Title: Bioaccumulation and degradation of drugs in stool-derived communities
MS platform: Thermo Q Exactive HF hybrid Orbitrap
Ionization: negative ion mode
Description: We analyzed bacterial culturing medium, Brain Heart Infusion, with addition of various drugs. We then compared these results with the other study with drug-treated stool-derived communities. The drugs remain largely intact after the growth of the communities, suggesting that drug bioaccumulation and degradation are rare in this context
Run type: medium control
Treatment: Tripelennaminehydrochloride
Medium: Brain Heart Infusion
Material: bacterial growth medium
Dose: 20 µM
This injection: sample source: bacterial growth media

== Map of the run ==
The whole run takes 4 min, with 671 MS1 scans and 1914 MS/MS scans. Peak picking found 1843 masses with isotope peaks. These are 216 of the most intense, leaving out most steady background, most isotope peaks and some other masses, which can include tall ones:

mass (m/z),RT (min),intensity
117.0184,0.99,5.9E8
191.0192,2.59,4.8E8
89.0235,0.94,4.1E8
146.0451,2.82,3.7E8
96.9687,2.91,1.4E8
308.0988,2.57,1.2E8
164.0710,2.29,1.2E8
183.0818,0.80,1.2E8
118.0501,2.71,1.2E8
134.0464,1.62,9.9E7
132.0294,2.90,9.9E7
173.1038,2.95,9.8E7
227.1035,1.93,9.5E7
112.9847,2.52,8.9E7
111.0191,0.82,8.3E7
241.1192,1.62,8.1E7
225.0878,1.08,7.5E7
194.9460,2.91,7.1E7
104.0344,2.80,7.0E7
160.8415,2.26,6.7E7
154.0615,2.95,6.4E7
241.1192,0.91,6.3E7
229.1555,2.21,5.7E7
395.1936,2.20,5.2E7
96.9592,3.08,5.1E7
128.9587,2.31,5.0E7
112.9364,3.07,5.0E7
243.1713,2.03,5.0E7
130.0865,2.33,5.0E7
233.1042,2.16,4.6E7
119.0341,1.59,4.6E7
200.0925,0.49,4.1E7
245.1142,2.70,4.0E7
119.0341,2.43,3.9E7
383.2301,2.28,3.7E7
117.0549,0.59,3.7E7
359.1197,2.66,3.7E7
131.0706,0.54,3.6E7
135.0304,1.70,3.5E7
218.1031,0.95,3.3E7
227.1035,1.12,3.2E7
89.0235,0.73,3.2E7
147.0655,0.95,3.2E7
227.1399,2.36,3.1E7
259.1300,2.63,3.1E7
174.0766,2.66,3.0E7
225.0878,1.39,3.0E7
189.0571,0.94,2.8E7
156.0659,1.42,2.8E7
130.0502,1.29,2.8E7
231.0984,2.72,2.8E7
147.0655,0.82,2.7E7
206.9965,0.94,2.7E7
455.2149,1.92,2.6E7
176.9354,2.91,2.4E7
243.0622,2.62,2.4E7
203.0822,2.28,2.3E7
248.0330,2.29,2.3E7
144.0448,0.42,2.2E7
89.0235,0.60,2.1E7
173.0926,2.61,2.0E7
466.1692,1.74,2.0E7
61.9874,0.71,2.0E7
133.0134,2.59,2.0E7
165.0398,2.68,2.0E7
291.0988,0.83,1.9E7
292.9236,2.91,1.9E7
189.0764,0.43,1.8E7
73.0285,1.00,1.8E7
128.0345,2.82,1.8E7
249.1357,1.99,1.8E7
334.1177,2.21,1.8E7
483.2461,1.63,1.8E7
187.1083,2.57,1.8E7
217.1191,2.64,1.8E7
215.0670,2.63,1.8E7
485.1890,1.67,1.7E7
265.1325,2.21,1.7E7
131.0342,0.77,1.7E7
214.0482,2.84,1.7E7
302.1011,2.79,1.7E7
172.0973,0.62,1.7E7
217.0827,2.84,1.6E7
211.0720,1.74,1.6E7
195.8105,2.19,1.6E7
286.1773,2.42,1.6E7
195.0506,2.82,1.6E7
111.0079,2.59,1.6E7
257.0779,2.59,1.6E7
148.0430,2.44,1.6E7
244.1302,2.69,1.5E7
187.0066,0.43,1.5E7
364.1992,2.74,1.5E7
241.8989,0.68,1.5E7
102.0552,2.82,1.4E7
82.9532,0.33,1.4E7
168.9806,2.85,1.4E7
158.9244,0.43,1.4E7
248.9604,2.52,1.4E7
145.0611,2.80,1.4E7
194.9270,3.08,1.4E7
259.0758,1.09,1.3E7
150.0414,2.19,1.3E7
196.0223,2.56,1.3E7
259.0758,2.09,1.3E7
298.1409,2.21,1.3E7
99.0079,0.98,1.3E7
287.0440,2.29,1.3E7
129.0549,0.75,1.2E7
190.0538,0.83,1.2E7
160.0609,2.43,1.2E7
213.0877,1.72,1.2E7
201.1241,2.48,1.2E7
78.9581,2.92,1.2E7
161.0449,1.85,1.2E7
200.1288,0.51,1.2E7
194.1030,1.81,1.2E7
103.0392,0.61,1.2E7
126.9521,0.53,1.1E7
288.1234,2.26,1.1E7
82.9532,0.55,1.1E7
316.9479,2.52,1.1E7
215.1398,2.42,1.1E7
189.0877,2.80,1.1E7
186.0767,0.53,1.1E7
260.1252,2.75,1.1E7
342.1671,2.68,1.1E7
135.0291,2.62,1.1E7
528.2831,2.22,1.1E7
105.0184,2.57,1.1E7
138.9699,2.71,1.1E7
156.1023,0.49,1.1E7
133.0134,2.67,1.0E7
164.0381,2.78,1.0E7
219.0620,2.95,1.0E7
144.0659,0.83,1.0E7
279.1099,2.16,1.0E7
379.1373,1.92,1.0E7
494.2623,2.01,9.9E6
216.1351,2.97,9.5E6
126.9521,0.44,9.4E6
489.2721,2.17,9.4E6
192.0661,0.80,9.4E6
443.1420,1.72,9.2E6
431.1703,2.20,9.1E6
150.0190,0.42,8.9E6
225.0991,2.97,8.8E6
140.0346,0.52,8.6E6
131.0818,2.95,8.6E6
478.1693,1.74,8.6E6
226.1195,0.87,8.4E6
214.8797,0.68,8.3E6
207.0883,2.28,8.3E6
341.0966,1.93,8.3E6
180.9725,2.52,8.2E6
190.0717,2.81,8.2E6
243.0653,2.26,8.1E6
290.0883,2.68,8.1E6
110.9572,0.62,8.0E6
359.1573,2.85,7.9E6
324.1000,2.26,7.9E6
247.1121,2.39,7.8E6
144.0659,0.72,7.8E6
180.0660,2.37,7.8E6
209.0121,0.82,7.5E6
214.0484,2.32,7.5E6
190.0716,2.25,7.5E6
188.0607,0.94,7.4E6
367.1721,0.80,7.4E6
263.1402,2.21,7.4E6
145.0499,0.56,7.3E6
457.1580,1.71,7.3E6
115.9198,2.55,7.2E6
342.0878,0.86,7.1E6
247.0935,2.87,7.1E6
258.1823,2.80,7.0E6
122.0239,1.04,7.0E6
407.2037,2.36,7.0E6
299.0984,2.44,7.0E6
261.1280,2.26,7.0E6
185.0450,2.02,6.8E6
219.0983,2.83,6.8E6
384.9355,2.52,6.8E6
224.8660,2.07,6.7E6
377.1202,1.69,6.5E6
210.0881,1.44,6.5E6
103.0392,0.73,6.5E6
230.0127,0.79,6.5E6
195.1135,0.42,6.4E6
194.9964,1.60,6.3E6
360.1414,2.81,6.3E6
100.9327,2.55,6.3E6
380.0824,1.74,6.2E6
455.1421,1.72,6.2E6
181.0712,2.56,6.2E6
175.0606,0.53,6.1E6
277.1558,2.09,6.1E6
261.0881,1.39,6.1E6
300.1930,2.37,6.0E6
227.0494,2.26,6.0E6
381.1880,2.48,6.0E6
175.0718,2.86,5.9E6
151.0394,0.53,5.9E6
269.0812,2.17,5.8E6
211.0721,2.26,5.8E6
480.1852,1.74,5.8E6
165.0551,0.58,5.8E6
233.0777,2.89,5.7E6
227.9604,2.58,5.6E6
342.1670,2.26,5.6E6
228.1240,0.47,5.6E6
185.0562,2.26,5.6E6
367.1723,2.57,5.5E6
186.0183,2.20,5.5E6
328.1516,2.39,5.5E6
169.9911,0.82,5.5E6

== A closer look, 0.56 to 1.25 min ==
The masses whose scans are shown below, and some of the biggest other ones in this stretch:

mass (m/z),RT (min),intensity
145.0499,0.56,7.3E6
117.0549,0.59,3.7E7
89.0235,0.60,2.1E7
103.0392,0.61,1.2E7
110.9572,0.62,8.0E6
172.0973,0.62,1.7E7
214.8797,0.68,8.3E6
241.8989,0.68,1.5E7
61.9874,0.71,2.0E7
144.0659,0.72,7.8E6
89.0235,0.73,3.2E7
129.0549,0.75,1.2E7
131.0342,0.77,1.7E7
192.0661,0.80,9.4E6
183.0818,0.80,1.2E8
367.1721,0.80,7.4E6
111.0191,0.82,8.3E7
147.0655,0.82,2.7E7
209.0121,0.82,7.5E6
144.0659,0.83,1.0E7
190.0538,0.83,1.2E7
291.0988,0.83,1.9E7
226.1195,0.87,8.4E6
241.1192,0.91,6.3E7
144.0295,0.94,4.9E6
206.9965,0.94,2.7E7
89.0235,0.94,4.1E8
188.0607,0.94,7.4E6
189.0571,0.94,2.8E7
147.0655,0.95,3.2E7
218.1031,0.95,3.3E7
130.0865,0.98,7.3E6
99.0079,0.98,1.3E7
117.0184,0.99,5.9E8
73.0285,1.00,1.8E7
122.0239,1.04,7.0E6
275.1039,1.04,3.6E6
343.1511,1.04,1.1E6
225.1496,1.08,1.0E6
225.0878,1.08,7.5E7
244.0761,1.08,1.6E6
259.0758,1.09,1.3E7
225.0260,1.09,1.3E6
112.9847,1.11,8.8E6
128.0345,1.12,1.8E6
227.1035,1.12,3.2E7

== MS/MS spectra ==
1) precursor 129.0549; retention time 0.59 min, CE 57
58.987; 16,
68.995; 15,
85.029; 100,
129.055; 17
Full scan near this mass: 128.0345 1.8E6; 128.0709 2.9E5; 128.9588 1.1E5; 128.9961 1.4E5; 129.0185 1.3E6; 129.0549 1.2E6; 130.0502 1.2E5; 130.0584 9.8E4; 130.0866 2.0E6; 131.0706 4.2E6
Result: Likely formula C6H10O3 ([M-H]-, ion C6H9O3-). (p = 0.87) The spectrum may be mixed.
Structure candidates for C6H10O3 [M-H]-, most likely first:
2-Oxohexanoic acid, CCCCC(=O)C(=O)O (0.34)
4-hydroxy-2-methylidenepentanoic acid, C=C(CC(C)O)C(=O)O (0.06)
4-methyl-2-oxopentanoic acid, CC(C)CC(=O)C(=O)O (0.05)
other (0.55)
Annotated peaks:
129.055: C6H9O3- (precursor)
85.029: C4H5O2- loss of C2H4O

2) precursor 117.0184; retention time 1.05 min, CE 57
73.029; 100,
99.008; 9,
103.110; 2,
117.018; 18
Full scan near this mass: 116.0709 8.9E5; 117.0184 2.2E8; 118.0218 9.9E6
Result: Tentatively Succinic acid, O=C(O)CCC(=O)O or a related isomer (C4H6O4, [M-H]-). (p = 0.62).
Structure candidates for C4H6O4 [M-H]-, most likely first:
Succinic acid, O=C(O)CCC(=O)O (0.44)
other (0.56)
Annotated peaks:
117.018: C4H5O4- (precursor)
99.008: C4H3O3- loss of H2O
73.029: C3H5O2- loss of CO2

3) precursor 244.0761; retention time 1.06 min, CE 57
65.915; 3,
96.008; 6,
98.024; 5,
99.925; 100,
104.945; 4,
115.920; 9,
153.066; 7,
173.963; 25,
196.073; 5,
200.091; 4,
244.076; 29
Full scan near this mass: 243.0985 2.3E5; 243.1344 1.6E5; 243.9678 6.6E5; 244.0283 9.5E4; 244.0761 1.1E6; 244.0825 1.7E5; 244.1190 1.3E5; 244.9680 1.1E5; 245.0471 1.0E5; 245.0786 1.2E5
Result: Likely formula C9H15N3O3S ([M-H]-, ion C9H14N3O3S-). Much of the strong signal is not assigned to this ion.

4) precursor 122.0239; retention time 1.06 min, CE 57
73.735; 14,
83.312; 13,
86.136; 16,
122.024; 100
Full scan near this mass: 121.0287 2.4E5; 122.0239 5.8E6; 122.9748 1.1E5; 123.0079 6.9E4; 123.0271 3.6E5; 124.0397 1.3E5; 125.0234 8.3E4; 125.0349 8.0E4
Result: Ion formula probably C6H4NO2-. This scan alone may not settle the call.

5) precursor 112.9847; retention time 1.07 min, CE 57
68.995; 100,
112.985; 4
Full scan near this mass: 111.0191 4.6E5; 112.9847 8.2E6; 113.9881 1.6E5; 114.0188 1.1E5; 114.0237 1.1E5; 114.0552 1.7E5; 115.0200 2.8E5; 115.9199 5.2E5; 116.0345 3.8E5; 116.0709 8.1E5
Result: Likely Trifluoroacetic acid, O=C(O)C(F)(F)F (C2HF3O2, [M-H]-). (p = 0.76). Class: Carboxylic acids and derivatives. This scan alone may not settle the call.
Structure candidates for C2HF3O2 [M-H]-, most likely first:
Trifluoroacetic acid, O=C(O)C(F)(F)F (0.76)
other (0.24)
Annotated peaks:
112.985: C2F3O2- (precursor)
68.995: CF3- loss of CO2

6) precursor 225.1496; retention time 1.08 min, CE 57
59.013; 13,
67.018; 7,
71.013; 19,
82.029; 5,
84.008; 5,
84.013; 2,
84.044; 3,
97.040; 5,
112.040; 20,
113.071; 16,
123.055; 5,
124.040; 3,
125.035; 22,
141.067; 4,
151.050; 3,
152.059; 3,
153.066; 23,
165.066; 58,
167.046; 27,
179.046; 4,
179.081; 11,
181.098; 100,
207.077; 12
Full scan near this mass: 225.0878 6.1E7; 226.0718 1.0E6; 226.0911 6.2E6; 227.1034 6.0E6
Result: No formula scored well. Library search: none. The spectrum may be mixed.

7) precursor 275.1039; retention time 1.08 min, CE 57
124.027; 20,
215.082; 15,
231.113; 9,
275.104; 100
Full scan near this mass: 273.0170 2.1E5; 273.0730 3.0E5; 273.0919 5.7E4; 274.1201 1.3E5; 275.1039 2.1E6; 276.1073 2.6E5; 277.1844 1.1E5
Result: Ion formula probably C14H15N2O4-. This scan alone may not settle the call. (p = 0.76).
Annotated peaks:
275.104: C14H15N2O4- (precursor)
231.113: C13H15N2O2- loss of CO2
215.082: C12H11N2O2- loss of C2H4O2

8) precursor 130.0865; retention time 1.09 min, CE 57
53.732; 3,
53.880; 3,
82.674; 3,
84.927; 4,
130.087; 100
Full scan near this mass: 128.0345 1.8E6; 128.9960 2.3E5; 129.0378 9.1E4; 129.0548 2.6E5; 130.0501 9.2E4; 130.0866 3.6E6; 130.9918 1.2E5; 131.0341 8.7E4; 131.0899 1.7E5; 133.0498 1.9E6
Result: Ion formula probably C6H12NO2-. This scan alone may not settle the call.

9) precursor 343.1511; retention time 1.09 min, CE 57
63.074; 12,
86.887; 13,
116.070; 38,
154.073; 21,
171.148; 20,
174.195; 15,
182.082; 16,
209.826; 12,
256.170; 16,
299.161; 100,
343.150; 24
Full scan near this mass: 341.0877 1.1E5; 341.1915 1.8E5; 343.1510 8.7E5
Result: Ion formula probably C15H23N2O7-. (p = 0.71).
Annotated peaks:
343.150: C15H23N2O7- (precursor)
299.161: C14H23N2O5- loss of CO2
182.082: C9H12NO3-
171.148: C9H19N2O-
116.070: C5H10NO2-

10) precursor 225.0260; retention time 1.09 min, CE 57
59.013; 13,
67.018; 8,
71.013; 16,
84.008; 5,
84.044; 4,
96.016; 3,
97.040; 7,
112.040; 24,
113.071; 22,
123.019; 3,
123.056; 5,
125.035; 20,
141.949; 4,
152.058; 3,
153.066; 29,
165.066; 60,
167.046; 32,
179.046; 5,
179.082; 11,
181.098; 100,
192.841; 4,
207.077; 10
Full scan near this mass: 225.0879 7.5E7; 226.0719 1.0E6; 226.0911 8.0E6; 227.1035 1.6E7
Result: No formula scored well. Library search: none. The spectrum may be mixed.

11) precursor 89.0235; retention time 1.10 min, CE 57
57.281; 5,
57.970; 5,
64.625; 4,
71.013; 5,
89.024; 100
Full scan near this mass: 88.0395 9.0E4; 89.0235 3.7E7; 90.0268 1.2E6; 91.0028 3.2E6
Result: Ion formula probably C3H5O3-. May be an in-source fragment.

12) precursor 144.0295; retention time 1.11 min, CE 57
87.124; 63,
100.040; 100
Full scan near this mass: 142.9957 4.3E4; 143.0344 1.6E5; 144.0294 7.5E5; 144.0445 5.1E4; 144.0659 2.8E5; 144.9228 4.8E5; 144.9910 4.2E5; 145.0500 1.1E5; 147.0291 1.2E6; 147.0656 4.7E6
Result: Ion formula C5H6NO4-; adduct and structure open. This scan alone may not settle the call. (p = 0.93).
Annotated peaks:
100.040: C4H6NO2- loss of CO2

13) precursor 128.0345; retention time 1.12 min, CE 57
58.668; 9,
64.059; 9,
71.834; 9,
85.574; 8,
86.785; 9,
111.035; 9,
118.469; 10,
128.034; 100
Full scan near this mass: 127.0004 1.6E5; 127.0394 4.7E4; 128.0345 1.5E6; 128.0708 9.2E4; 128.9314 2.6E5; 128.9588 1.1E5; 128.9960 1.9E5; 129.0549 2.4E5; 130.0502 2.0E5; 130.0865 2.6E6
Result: Ion formula C5H6NO3-; adduct and structure open. May be an in-source fragment.

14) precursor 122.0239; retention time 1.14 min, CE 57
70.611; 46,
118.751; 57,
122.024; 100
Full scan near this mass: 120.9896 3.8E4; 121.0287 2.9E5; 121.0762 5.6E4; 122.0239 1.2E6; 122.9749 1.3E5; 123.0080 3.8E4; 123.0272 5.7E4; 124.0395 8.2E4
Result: Ion formula probably C6H4NO2-. This scan alone may not settle the call. Much of the strong signal is not assigned to this ion.

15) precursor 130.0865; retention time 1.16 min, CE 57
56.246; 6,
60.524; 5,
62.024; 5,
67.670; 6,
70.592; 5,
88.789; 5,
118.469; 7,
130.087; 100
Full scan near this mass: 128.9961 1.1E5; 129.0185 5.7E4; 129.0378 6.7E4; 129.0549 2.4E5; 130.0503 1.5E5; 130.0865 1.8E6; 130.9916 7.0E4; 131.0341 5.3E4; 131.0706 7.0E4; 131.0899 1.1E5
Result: Ion formula probably C6H12NO2-. This scan alone may not settle the call.

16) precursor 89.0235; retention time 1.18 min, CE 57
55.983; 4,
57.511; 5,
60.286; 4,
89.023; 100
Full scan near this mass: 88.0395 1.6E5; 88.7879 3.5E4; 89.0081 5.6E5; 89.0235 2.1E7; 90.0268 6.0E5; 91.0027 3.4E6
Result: Ion formula C3H5O3-; adduct and structure open. This scan alone may not settle the call.

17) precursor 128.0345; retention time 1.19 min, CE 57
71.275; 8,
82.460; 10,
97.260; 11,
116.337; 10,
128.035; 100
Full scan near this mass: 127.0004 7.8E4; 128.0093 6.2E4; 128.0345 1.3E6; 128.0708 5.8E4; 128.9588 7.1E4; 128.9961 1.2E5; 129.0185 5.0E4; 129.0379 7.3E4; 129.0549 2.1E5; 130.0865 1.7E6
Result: Ion formula probably C5H6NO3-. This scan alone may not settle the call.

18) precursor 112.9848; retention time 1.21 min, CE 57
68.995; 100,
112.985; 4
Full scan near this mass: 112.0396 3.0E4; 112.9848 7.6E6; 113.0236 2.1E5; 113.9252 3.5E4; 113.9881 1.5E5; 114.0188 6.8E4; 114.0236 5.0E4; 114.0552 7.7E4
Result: Likely Trifluoroacetic acid, O=C(O)C(F)(F)F (C2HF3O2, [M-H]-). (p = 0.78). Class: Carboxylic acids and derivatives. This scan alone may not settle the call.
Structure candidates for C2HF3O2 [M-H]-, most likely first:
Trifluoroacetic acid, O=C(O)C(F)(F)F (0.78)
other (0.22)
Annotated peaks:
112.985: C2F3O2- (precursor)
68.995: CF3- loss of CO2

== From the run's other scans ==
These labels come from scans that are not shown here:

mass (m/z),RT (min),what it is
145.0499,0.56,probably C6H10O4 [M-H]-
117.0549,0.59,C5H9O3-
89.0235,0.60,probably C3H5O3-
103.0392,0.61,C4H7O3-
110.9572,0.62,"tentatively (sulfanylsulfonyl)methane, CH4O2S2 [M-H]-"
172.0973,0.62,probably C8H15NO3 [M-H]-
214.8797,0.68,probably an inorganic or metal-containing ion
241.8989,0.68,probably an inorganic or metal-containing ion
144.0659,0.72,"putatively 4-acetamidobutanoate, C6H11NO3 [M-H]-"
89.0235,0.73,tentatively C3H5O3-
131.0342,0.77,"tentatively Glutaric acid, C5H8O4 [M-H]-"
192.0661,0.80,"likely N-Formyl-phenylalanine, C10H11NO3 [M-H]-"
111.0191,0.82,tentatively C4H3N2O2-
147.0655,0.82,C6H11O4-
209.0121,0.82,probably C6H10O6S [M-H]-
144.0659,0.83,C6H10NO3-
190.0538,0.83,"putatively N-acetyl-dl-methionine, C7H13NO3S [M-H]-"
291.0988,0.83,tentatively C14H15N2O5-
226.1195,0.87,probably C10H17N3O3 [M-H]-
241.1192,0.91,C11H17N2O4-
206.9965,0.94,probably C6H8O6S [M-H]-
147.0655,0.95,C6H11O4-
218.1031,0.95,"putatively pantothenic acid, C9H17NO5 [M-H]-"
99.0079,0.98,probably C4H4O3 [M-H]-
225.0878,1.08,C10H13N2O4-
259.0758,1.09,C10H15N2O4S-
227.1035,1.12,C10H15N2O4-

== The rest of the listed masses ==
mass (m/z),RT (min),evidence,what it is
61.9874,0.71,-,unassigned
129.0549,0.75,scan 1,probably C6H10O3 [M-H]- (the spectrum may be mixed)
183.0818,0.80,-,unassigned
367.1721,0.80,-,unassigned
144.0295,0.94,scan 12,probably C5H6NO4-
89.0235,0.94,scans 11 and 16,tentatively C3H5O3-
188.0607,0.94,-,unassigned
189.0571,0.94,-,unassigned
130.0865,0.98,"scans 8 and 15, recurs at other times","tentatively C6H12NO2- (perhaps background, or a peak's tail)"
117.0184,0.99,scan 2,"tentatively Succinic acid or an isomer, C4H6O4 [M-H]-"
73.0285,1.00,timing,probably an in-source fragment of the molecule that gives 117.0184 (tentatively Succinic acid or an isomer)
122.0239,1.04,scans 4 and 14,tentatively C6H4NO2-
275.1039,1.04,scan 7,tentatively C14H15N2O4-
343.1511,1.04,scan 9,tentatively C15H23N2O7-
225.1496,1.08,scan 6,unassigned
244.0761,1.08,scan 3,probably C9H15N3O3S [M-H]- (the spectrum may be mixed)
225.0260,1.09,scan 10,unassigned
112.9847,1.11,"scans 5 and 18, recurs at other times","likely Trifluoroacetic acid, C2HF3O2 [M-H]-, usually a lab contaminant (perhaps background, or a peak's tail)"
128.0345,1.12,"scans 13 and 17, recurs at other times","probably C5H6NO3- (perhaps background, or a peak's tail)"

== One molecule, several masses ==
- At 0.99 min, 2 masses probably come from one molecule, tentatively Succinic acid or an isomer (C4H6O4): 117.0184 [M-H]- and 73.0285 fragment.